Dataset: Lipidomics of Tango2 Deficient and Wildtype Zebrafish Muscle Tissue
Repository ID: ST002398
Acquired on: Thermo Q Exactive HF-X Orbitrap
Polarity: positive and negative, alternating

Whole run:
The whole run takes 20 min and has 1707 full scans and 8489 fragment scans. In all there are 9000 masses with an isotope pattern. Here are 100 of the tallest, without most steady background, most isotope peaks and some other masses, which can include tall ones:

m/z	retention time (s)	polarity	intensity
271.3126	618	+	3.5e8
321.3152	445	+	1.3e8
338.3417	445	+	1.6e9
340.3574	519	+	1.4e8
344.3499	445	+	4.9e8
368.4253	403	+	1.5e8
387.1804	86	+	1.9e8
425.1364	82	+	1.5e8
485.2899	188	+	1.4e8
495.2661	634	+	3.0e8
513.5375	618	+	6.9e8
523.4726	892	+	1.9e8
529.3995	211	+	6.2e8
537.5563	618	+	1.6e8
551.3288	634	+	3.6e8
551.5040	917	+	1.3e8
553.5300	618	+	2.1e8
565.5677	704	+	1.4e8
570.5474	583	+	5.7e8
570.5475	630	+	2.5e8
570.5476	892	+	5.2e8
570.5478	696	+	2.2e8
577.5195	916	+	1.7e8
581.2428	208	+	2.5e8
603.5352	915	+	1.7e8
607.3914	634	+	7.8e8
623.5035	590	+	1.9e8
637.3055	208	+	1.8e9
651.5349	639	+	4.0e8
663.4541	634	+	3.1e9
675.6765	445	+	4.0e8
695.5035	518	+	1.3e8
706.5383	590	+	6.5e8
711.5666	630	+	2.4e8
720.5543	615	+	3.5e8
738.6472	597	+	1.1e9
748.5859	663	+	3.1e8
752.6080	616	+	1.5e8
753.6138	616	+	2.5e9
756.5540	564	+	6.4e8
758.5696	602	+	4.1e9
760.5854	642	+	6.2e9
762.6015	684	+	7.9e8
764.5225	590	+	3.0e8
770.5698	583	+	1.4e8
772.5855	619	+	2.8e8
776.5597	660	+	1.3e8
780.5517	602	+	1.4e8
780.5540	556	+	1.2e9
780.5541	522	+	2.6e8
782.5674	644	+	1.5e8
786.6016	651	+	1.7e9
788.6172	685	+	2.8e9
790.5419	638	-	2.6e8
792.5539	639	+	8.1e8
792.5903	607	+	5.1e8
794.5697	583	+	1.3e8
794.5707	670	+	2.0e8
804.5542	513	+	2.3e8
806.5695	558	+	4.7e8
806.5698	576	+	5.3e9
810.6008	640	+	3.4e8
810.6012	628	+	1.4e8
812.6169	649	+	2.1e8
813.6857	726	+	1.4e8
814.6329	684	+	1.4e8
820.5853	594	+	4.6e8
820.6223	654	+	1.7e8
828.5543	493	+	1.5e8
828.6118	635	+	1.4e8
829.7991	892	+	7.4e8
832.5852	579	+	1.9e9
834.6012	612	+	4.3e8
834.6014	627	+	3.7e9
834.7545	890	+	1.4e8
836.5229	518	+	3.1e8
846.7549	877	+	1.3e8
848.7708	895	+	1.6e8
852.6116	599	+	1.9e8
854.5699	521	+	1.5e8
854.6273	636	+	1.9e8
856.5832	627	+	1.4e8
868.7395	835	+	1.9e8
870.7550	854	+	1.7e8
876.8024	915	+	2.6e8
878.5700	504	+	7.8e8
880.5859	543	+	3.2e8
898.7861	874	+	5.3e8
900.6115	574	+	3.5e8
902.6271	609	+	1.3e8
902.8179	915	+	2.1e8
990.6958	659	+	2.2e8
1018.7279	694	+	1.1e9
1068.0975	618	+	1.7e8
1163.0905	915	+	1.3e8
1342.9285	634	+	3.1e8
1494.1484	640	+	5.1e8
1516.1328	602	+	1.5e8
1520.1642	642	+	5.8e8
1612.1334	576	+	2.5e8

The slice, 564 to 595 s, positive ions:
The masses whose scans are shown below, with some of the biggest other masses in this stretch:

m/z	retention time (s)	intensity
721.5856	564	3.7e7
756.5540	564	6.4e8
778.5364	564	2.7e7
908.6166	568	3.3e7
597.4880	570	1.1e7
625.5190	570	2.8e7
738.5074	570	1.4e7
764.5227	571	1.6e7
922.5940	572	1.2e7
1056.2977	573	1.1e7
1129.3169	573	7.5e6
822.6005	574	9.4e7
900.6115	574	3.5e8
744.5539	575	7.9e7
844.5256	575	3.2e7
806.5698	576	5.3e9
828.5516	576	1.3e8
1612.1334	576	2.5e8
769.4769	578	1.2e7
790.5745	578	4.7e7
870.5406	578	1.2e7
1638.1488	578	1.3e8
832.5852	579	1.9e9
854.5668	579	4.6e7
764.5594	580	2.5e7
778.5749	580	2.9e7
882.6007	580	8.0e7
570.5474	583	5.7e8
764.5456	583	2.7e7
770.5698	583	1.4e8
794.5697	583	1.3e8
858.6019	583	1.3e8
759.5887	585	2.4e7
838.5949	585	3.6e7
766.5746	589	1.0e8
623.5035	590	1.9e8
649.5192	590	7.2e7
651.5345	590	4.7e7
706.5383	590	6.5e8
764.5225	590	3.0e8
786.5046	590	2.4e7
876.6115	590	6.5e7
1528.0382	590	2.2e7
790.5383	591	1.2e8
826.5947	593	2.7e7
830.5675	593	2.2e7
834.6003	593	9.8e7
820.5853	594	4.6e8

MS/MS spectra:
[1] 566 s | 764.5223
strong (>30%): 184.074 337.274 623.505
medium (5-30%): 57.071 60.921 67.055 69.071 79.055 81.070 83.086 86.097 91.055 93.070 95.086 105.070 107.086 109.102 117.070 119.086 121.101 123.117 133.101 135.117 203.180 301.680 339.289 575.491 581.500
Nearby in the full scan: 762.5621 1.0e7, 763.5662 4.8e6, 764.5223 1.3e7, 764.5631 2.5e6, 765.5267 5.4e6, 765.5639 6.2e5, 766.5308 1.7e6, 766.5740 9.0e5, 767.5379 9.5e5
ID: The ion is C43H75NO8P+. (p = 1.00). Class: Glycerophospholipids.
Fragment ions: m/z 57.071 C4H9+; m/z 67.055 C5H7+; m/z 69.071 C5H9+; m/z 79.055 C6H7+; m/z 81.070 C6H9+; m/z 83.086 C6H11+; m/z 86.097 C5H12N+; m/z 91.055 C7H7+; m/z 93.070 C7H9+; m/z 95.086 C7H11+; m/z 105.070 C8H9+; m/z 107.086 C8H11+; m/z 109.102 C8H13+; m/z 117.070 C9H9+; m/z 119.086 C9H11+; m/z 121.101 C9H13+; m/z 123.117 C9H15+; m/z 133.101 C10H13+; m/z 135.117 C10H15+; m/z 184.074 C5H15NO4P+; m/z 203.180 C15H23+; m/z 337.274 C21H37O3+; m/z 623.505 C41H67O4+ (loss of C2H8NO4P)

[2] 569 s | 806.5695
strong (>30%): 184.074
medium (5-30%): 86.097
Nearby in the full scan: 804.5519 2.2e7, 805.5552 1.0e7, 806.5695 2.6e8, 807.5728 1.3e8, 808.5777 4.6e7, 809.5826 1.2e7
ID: Lipid PC 38:6 (C46H80NO8P, [M+H]+); chains and positions are not fixed. (p = 0.98).
Fragment ions: m/z 86.097 C5H12N+; m/z 184.074 C5H15NO4P+

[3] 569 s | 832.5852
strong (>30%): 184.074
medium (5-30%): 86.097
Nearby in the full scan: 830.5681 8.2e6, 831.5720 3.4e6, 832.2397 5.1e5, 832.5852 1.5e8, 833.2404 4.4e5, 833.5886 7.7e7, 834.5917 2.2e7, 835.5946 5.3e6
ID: Ion C48H83NO8P+, likely [M+H]+ of C48H82NO8P; structure open. (p = 1.00).
Fragment ions: m/z 86.097 C5H12N+; m/z 184.074 C5H15NO4P+

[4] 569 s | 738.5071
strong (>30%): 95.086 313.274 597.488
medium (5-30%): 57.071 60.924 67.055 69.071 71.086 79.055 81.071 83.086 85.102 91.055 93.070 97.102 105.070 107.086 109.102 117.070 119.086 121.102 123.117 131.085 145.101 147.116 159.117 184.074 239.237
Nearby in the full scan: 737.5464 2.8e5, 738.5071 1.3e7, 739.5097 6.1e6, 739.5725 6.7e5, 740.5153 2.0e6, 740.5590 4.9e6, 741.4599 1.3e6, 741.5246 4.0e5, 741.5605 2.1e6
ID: The ion is C41H73NO8P+. (p = 1.00).
Fragment ions: m/z 57.071 C4H9+; m/z 67.055 C5H7+; m/z 69.071 C5H9+; m/z 71.086 C5H11+; m/z 79.055 C6H7+; m/z 81.071 C6H9+; m/z 83.086 C6H11+; m/z 85.102 C6H13+; m/z 91.055 C7H7+; m/z 93.070 C7H9+; m/z 95.086 C7H11+; m/z 97.102 C7H13+; m/z 105.070 C8H9+; m/z 107.086 C8H11+; m/z 109.102 C8H13+; m/z 117.070 C9H9+; m/z 119.086 C9H11+; m/z 121.102 C9H13+; m/z 123.117 C9H15+; m/z 131.085 C10H11+; m/z 145.101 C11H13+; m/z 159.117 C12H15+; m/z 184.074 C5H15NO4P+; m/z 239.237 C16H31O+

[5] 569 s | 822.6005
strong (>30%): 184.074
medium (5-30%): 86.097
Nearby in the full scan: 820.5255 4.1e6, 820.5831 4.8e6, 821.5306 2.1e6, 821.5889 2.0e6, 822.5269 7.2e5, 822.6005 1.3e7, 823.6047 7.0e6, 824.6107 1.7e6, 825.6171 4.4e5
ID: The ion is C47H85NO8P+. (p = 0.99). Class: Glycerophospholipids.
Fragment ions: m/z 86.097 C5H12N+; m/z 184.074 C5H15NO4P+

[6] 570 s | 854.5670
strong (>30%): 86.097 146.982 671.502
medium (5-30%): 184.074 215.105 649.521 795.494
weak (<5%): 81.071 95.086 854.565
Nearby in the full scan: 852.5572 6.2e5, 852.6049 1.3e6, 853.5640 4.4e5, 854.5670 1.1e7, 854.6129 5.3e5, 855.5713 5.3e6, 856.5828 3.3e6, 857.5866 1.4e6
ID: Elutes with scan 3, and the two masses fit one molecule, C48H82NO8P, as [M+H]+ there and [M+Na]+ here. So this ion is probably C48H82NNaO8P+.
Fragment ions: m/z 81.071 C6H9+; m/z 86.097 C5H12N+; m/z 95.086 C7H11+; m/z 146.982 C2H5NaO4P+; m/z 854.565 C48H82NNaO8P+ (precursor)

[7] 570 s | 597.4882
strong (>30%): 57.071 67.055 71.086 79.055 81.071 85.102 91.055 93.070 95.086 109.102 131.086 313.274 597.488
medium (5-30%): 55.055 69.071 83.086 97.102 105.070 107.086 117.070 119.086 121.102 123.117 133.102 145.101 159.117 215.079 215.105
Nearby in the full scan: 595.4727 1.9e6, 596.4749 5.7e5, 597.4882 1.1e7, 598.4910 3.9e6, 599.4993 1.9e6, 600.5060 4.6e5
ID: The ion is C39H65O4+. (p = 0.93).
Fragment ions: m/z 55.055 C4H7+; m/z 57.071 C4H9+; m/z 67.055 C5H7+; m/z 69.071 C5H9+; m/z 71.086 C5H11+; m/z 79.055 C6H7+; m/z 81.071 C6H9+; m/z 83.086 C6H11+; m/z 85.102 C6H13+; m/z 91.055 C7H7+; m/z 93.070 C7H9+; m/z 95.086 C7H11+; m/z 97.102 C7H13+; m/z 105.070 C8H9+; m/z 107.086 C8H11+; m/z 109.102 C8H13+; m/z 117.070 C9H9+; m/z 119.086 C9H11+; m/z 121.102 C9H13+; m/z 123.117 C9H15+; m/z 131.086 C10H11+; m/z 133.102 C10H13+; m/z 145.101 C11H13+; m/z 159.117 C12H15+; m/z 313.274 C19H37O3+; m/z 597.488 C39H65O4+ (precursor)

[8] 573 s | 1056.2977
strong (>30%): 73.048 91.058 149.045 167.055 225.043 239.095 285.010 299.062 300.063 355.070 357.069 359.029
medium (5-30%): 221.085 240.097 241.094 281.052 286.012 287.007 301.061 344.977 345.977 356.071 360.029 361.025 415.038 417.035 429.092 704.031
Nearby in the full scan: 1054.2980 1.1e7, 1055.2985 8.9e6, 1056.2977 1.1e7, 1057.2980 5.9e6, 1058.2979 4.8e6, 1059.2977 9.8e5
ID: By mass alone: 149.045 C5H9O5+. Formula: undetermined. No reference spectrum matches.

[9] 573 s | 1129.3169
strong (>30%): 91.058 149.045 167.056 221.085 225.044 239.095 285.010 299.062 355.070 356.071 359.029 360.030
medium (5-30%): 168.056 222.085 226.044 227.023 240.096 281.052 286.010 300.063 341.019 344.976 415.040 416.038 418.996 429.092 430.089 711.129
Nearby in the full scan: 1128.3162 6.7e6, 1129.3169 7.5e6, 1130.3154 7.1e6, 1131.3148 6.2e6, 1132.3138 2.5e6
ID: By mass alone: 168.056 C10H6N3+, 149.045 C5H9O5+. Formula: undetermined. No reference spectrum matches.

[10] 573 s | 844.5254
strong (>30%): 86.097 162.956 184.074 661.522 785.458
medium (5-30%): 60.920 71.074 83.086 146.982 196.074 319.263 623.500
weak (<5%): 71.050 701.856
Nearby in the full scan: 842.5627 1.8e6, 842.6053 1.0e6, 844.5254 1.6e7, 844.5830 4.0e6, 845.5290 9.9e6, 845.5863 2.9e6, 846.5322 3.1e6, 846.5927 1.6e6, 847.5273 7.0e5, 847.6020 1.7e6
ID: Appears at about the same time as scan 2, and the two masses fit one molecule, C46H80NO8P, as [M+H]+ there and [M+K]+ here. Lipid PC 38:6 (C46H80NO8P, [M+K]+); chains and positions are not fixed. Another ion of the same compound would help confirm this. (p = 0.92).
Fragment ions: m/z 71.050 C4H7O+; m/z 83.086 C6H11+; m/z 86.097 C5H12N+; m/z 162.956 C2H5KO4P+; m/z 785.458 C43H71KO8P+ (loss of C3H9N)

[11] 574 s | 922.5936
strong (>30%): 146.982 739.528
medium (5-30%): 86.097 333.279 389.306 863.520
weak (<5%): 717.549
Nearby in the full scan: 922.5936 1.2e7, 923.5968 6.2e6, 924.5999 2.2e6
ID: Best ion formula, uncertain: C52H86NNaO9P+. Another ion of the same compound would help confirm this. (p = 0.69).
Fragment ions: m/z 86.097 C5H12N+; m/z 146.982 C2H5NaO4P+; m/z 333.279 C20H38NaO2+

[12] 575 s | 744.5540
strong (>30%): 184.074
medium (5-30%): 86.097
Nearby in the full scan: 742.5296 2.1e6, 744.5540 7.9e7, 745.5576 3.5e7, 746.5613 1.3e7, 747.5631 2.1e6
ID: The ion is C41H79NO8P+. (p = 1.00).
Fragment ions: m/z 86.097 C5H12N+; m/z 184.074 C5H15NO4P+

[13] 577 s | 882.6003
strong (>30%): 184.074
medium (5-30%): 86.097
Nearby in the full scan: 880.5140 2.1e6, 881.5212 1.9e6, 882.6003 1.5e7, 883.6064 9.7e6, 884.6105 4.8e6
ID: Fragments are those of a phosphatidylcholine. Mass fits PC 44:10, C52H84NO8P, as [M+H]+.
Fragment ions: m/z 86.097 C5H12N+; m/z 184.074 C5H15NO4P+

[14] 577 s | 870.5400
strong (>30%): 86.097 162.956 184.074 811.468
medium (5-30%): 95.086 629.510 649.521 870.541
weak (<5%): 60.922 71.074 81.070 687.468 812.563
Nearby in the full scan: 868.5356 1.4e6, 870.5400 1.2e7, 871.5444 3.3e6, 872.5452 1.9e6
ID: Elutes with scan 3, and together they fit one molecule, C48H82NO8P, as [M+H]+ there and [M+K]+ here. Lipid PC 40:7 (C48H82NO8P, [M+K]+); chains and positions are not fixed. Another ion of the same compound would help confirm this. (p = 0.92).
Fragment ions: m/z 81.070 C6H9+; m/z 86.097 C5H12N+; m/z 95.086 C7H11+; m/z 162.956 C2H5KO4P+; m/z 811.468 C45H73KO8P+ (loss of C3H9N); m/z 812.563 C48H79NO7P+; m/z 870.541 C48H82KNO8P+ (precursor)

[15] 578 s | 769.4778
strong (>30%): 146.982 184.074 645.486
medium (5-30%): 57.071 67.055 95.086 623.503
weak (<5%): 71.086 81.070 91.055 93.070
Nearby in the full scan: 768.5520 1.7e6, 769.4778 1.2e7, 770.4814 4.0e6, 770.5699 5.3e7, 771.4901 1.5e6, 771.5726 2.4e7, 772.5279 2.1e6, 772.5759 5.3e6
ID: By mass alone: 95.086 C7H11+, 67.055 C5H7+, 57.071 C4H9+. Formula: undetermined. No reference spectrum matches.

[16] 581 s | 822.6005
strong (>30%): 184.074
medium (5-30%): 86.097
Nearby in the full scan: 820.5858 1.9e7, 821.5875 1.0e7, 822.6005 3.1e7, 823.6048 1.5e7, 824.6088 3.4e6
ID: The ion is C47H85NO8P+. (p = 0.99).
Fragment ions: m/z 86.097 C5H12N+; m/z 184.074 C5H15NO4P+

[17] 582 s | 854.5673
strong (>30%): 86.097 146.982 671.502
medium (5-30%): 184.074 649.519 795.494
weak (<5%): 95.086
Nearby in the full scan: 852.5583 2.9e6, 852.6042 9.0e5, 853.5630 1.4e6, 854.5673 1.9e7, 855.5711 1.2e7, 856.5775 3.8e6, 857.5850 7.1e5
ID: Comes out with scan 14, and together they fit one molecule, C48H82NO8P, as [M+K]+ there and [M+Na]+ here. That would make the ion C48H82NNaO8P+.
Fragment ions: m/z 86.097 C5H12N+; m/z 95.086 C7H11+; m/z 146.982 C2H5NaO4P+; m/z 795.494 C45H73NaO8P+ (loss of C3H9N)

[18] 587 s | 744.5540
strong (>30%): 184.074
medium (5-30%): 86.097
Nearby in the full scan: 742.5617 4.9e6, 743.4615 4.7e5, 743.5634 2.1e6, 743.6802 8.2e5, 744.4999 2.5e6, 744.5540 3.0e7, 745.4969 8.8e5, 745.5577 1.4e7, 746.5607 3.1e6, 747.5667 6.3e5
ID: The ion is C41H79NO8P+. (p = 1.00).
Fragment ions: m/z 86.097 C5H12N+; m/z 184.074 C5H15NO4P+

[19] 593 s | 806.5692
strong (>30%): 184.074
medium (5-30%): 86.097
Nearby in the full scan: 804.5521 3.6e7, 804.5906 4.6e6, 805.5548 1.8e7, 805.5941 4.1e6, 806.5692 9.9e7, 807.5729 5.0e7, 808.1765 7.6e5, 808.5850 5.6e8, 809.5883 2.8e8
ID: [M+H]+ of PC 38:6, C46H80NO8P (rule-based lipid annotation).
Fragment ions: m/z 86.097 C5H12N+; m/z 184.074 C5H15NO4P+

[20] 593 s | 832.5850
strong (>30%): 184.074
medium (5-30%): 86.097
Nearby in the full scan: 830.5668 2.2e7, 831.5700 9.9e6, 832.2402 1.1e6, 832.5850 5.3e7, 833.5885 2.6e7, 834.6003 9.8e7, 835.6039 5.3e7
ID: This mass peaks at the same time as that of scan 14, and the two masses fit one molecule, C48H82NO8P, as [M+K]+ there and [M+H]+ here. [M+H]+ of PC 40:7, C48H82NO8P (rule-based lipid annotation).
Fragment ions: m/z 86.097 C5H12N+; m/z 184.074 C5H15NO4P+

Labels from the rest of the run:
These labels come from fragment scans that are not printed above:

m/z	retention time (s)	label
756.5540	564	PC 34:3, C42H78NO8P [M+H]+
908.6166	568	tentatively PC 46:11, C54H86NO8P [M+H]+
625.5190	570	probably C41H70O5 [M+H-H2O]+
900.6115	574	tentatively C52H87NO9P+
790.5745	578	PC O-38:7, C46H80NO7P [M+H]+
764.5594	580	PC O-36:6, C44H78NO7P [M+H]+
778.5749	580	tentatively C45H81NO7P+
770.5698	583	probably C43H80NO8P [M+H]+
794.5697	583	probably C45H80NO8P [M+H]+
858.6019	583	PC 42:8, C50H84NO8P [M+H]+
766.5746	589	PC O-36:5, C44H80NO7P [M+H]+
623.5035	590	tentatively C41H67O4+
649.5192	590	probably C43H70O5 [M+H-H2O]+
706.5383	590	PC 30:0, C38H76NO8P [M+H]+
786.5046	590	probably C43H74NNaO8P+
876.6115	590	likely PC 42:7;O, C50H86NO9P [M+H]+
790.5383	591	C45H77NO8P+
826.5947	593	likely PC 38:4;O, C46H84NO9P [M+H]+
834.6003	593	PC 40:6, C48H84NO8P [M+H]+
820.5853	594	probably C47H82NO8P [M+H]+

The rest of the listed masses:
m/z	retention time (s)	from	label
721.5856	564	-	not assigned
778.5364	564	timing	probably [M+Na]+ of the molecule that gives 756.5540 (PC 34:3)
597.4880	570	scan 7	C39H65O4+
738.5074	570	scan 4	C41H73NO8P+
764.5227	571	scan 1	C43H75NO8P+
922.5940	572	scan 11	tentatively C52H86NNaO9P+
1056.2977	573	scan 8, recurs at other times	not assigned (perhaps background, or a peak's tail)
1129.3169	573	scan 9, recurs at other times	not assigned (perhaps background, or a peak's tail)
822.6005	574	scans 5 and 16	C47H85NO8P+
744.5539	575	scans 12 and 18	C41H79NO8P+
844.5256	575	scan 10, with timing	probably [M+K]+ of the molecule that gives 806.5698 (PC 38:6)
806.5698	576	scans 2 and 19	PC 38:6, C46H80NO8P [M+H]+
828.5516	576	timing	probably [M+Na]+ of the molecule that gives 806.5698 (PC 38:6)
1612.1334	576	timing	probably [2M+H]+ of the molecule that gives 806.5698 (PC 38:6)
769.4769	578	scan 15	not assigned
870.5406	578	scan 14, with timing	probably [M+K]+ of the molecule that gives 832.5852 (PC 40:7)
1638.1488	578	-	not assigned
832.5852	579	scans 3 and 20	PC 40:7, C48H82NO8P [M+H]+
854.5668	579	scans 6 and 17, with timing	probably [M+Na]+ of the molecule that gives 832.5852 (PC 40:7)
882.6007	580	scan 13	PC 44:10, C52H84NO8P [M+H]+
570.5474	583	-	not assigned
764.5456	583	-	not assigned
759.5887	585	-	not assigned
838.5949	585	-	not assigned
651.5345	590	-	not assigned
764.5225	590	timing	probably [M+H]+ of the molecule that gives 786.5046 (C43H74NO8P)
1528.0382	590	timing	probably [2M+H]+ of the molecule that gives 786.5046 (C43H74NO8P)
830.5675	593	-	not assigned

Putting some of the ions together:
- At 564 s, 2 masses probably come from one molecule, PC 34:3 (C42H78NO8P): 756.5540 [M+H]+ and 778.5364 [M+Na]+.
- At 576 s, 4 masses probably come from one molecule, PC 38:6 (C46H80NO8P): 806.5698 [M+H]+, 828.5516 [M+Na]+, 844.5256 [M+K]+ and 1612.1334 [2M+H]+.
- At 579 s, 3 masses probably come from one molecule, PC 40:7 (C48H82NO8P): 832.5852 [M+H]+, 854.5668 [M+Na]+ and 870.5406 [M+K]+.
- At 590 s, 3 masses probably come from one molecule, C43H74NO8P: 786.5046 [M+Na]+, 764.5225 [M+H]+ and 1528.0382 [2M+H]+.